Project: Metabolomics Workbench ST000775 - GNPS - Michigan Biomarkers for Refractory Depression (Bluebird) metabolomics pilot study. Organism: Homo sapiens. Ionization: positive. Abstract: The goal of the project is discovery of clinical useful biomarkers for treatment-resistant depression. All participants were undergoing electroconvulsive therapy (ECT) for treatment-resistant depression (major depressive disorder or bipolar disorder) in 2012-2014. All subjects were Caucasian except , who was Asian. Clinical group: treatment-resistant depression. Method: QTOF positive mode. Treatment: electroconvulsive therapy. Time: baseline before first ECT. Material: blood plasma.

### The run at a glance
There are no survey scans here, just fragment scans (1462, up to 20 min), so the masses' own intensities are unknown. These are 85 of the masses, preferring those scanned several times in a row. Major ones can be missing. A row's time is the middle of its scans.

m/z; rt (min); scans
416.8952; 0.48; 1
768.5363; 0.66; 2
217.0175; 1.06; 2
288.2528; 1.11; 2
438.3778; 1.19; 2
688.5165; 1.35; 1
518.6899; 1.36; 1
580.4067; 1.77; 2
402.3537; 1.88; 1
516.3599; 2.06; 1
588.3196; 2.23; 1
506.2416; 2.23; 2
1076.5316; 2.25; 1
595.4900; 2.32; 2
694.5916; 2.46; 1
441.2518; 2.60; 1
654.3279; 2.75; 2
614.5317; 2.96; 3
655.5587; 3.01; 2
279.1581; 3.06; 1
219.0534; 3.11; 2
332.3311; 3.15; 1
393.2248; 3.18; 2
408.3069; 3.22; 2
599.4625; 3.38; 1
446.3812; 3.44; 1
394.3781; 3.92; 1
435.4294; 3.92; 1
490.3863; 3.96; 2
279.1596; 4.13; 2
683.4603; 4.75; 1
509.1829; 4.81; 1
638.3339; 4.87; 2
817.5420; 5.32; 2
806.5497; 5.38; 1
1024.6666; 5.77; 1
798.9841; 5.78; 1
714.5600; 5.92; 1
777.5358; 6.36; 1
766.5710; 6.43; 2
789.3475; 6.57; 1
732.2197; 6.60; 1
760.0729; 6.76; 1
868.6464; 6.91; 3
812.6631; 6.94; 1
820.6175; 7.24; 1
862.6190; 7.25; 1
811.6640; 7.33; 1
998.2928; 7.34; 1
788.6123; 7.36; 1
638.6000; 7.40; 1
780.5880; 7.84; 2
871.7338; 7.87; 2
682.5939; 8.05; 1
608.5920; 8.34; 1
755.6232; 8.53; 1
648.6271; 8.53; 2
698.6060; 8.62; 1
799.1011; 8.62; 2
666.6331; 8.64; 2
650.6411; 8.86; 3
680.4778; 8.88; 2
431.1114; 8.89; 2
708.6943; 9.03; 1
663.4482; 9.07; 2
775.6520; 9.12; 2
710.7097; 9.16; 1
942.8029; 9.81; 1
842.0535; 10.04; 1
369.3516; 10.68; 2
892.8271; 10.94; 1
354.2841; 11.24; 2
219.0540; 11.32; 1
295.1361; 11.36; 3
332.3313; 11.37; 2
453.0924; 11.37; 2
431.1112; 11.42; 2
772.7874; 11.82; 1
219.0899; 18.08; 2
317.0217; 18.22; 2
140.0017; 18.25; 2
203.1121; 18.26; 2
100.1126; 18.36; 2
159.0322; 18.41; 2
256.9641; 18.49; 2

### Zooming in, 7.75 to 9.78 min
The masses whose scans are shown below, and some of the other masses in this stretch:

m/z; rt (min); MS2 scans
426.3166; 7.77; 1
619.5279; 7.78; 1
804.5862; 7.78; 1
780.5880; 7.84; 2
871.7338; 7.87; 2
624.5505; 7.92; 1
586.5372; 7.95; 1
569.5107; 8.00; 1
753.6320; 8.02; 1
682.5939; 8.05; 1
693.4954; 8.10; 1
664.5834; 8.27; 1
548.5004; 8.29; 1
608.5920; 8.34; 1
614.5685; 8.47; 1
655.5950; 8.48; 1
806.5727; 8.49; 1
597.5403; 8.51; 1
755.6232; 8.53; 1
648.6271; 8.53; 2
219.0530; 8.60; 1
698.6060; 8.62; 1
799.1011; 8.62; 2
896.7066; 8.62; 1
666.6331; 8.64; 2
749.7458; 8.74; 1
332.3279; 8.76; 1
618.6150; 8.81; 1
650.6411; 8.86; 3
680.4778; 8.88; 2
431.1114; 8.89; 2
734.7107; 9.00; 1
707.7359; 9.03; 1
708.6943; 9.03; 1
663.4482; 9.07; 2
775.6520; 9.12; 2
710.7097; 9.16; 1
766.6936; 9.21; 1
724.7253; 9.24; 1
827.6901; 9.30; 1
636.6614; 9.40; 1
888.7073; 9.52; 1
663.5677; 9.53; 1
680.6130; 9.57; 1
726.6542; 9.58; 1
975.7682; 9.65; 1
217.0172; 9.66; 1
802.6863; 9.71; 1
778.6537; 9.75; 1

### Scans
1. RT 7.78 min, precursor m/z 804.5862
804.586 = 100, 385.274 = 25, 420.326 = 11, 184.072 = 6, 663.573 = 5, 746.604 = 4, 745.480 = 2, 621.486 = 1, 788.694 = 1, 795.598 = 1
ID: The ion is C47H83NO7P+. (p = 0.95). Likely class: Glycerophospholipids.
Fragment ions: 804.586 C47H83NO7P+ precursor | 663.573 C45H75O3+ | 184.072 C5H15NO4P+

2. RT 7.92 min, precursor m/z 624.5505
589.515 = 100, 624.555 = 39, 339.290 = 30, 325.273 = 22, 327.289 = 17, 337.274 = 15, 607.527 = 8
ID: Level 3: DG 35:2 | C38H70O5 | [M+NH4]+.
Fragment ions: 624.555 C38H74NO5+ precursor | 607.527 C38H71O5+ (NH3 lost) | 339.290 C21H39O3+ | 337.274 C21H37O3+ | 327.289 C20H39O3+ | 325.273 C20H37O3+

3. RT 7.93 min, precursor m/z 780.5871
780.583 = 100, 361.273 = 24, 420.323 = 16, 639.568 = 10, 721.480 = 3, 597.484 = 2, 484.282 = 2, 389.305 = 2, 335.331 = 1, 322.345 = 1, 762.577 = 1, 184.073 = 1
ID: [M+H]+ of C45H82NO7P. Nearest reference: PE O-40:5; the fit is partial.
Fragment ions: 780.583 C45H83NO7P+ precursor | 484.282 C25H43NO6P+ | 420.323 C22H47NO4P+ | 361.273 C23H37O3+ | 335.331 C23H43O+ | 184.073 C5H15NO4P+

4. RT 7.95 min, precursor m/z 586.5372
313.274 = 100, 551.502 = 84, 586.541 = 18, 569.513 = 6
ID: diacylglycerol; DG 16:0_16:0; C35H68O5; [M+NH4]+.
Fragment ions: 586.541 C35H72NO5+ precursor | 569.513 C35H69O5+ (NH3 lost) | 551.502 C35H67O4+ (H2O + NH3 lost) | 313.274 C19H37O3+

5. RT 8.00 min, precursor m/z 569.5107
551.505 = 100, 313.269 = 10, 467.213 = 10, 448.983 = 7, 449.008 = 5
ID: Appears at about the same time as scan 4, and together they fit one molecule, C35H68O5, as [M+NH4]+ there and [M+H]+ here. The ion is then C35H69O5+.
Fragment ions: 551.505 C35H67O4+ (H2O lost)

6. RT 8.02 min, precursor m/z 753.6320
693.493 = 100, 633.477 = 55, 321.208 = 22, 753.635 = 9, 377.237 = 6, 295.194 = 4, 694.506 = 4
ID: Tentative composition C44H85N2O7+. This ion alone may not settle the call. Some main peaks are unassigned, so the spectrum may be mixed.

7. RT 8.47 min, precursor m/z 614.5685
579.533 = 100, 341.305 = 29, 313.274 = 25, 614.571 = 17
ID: Fragments are those of a diacylglycerol. Mass fits DG 16:0_18:0, C37H72O5, as [M+NH4]+. Branching and the place of the chain on the backbone are not determined.
Fragment ions: 614.571 C37H76NO5+ precursor | 579.533 C37H71O4+ (H2O + NH3 lost) | 341.305 C21H41O3+ | 313.274 C19H37O3+

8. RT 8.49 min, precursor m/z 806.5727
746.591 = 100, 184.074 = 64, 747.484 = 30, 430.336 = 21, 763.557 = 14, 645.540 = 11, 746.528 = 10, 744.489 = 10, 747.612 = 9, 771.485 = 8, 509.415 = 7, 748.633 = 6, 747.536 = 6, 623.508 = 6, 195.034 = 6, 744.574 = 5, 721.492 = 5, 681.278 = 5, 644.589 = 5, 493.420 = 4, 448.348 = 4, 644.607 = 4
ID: Tentative composition C46H81NO8P+. This scan alone may not settle the call.

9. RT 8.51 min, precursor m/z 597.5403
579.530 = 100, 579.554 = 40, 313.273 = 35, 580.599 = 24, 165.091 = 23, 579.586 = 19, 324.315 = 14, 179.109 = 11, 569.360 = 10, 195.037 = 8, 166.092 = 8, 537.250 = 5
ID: Appears at about the same time as scan 7, and the two masses fit one molecule, C37H72O5, as [M+NH4]+ there and [M+H]+ here. So this ion is probably C37H73O5+.

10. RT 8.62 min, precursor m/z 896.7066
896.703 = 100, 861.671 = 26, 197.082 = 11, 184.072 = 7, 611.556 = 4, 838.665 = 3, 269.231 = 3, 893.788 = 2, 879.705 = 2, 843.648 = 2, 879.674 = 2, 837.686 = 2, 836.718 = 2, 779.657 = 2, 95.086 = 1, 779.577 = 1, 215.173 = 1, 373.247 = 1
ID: Mass differences fit H2O + NH3 to 861.671. Small ions: 95.086 C7H11+. No formula scored well. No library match.

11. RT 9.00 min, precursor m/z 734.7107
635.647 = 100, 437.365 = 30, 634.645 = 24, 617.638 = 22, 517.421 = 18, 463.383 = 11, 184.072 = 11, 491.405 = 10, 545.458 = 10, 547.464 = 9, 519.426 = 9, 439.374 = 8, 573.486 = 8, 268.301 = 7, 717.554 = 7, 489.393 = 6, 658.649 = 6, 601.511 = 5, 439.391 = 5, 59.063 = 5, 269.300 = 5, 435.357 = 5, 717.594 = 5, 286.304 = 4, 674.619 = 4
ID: Ranked ion formulas (unconfirmed): C46H92N3O3+, score 0.38. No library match.

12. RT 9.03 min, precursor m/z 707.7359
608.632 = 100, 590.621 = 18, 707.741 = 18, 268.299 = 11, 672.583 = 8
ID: Ranked ion formulas (unconfirmed): C46H95N2O2+, score 0.42. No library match.

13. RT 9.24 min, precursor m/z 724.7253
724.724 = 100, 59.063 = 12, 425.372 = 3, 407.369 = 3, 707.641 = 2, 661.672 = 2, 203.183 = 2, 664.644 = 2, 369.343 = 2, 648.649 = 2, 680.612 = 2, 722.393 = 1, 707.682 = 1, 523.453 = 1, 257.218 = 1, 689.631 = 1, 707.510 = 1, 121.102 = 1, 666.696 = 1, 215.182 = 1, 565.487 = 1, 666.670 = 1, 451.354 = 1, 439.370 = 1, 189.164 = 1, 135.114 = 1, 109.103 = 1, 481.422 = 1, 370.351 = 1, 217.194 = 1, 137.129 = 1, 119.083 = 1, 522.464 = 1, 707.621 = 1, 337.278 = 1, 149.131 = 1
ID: Small ions: 121.102 C9H13+, 109.103 C8H13+. No formula scored well. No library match.

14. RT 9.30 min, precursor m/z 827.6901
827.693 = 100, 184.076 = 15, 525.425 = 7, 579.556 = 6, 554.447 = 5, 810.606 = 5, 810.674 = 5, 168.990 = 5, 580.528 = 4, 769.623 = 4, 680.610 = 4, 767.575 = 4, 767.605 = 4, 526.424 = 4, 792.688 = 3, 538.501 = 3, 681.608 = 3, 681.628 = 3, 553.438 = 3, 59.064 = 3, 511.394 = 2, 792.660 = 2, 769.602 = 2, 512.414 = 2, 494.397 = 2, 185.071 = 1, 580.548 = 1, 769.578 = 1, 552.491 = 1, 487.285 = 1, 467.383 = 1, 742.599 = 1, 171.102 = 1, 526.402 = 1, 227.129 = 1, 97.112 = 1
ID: Mass differences fit NH3 to 810.674, H2O + NH3 to 792.660. No formula scored well. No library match.

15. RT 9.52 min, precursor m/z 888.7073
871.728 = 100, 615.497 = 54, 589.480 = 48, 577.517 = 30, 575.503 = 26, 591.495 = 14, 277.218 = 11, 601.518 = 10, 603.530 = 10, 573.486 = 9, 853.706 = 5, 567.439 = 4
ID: The ion is C57H94NO6+. (p = 0.98). Likely class: Glycerolipids.
Fragment ions: 615.497 C39H67O5+ | 601.518 C39H69O4+ | 591.495 C37H67O5+ | 589.480 C37H65O5+ | 577.517 C37H69O4+ | 575.503 C37H67O4+ | 573.486 C37H65O4+ | 567.439 C37H59O4+ | 277.218 C18H29O2+

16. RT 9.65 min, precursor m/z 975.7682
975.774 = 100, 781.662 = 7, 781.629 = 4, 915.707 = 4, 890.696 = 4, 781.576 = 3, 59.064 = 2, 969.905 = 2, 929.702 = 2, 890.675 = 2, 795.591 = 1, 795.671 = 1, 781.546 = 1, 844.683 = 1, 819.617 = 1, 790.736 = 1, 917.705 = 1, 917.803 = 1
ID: Tentative composition C61H103N2O7+. This ion alone may not settle the call. (p = 0.82).
Fragment ions: 975.774 C61H103N2O7+ precursor | 917.705 C57H93N2O7+ (C4H10 lost) | 915.707 C59H95O7+ (C2H8N2 lost) | 890.696 C56H92NO7+ (C5H11N lost) | 844.683 C55H90NO5+ | 819.617 C52H83O7+ | 795.671 C55H87O3+ | 795.591 C48H79N2O7+ | 781.629 C50H85O6+ | 781.576 C47H77N2O7+

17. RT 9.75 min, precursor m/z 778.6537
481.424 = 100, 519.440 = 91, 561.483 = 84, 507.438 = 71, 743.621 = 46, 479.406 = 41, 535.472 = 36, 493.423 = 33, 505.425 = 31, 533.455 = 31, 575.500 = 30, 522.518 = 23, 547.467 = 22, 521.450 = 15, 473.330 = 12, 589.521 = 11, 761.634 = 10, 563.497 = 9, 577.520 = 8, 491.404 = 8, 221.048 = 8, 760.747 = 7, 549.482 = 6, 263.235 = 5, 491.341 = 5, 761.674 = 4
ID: Mass differences fit NH3 to 761.634, H2O + NH3 to 743.621. No formula scored well. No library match.

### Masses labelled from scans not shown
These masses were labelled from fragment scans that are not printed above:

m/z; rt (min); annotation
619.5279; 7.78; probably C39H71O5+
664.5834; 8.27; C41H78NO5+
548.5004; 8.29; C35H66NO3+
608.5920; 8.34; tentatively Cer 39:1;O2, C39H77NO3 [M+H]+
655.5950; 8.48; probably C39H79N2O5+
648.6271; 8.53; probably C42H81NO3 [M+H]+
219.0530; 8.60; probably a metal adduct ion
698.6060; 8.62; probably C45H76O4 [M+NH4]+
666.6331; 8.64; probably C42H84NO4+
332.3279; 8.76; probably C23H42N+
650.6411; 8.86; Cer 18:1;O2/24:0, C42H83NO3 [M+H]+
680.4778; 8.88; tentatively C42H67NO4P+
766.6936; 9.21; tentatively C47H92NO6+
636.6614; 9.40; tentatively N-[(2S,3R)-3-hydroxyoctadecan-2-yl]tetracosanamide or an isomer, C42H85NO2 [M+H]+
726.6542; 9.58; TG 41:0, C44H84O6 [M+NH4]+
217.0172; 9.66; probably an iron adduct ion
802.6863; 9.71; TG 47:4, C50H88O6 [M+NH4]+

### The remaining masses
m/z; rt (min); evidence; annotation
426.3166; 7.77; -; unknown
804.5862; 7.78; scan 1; C47H83NO7P+
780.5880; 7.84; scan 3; tentatively PE O-40:5 or an isomer, C45H82NO7P [M+H]+
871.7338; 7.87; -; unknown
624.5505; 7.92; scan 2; DG 35:2, C38H70O5 [M+NH4]+
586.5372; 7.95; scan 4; DG 16:0_16:0, C35H68O5 [M+NH4]+
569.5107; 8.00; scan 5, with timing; probably [M+H]+ of the molecule that gives 586.5372 (DG 16:0_16:0)
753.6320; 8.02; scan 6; tentatively C44H85N2O7+ (the spectrum may be mixed)
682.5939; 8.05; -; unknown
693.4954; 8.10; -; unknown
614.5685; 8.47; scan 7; DG 16:0_18:0, C37H72O5 [M+NH4]+
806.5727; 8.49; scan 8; tentatively C46H81NO8P+
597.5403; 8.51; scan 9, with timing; probably [M+H]+ of the molecule that gives 614.5685 (DG 16:0_18:0)
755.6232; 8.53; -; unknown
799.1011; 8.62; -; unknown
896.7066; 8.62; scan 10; unknown
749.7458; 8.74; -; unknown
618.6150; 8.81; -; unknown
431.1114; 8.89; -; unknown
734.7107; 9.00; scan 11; unknown
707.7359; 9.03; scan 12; unknown
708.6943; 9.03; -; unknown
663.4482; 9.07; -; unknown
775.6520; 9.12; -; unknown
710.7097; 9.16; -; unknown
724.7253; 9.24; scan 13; unknown
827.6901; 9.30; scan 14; unknown
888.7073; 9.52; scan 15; C57H94NO6+
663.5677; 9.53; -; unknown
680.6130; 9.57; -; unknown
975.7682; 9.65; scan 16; tentatively C61H103N2O7+
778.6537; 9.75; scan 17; unknown

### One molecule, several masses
- At 7.95 min, 2 masses probably come from one molecule, DG 16:0_16:0 (C35H68O5): 586.5372 [M+NH4]+ and 569.5107 [M+H]+.
- At 8.47 min, 2 masses probably come from one molecule, DG 16:0_18:0 (C37H72O5): 614.5685 [M+NH4]+ and 597.5403 [M+H]+.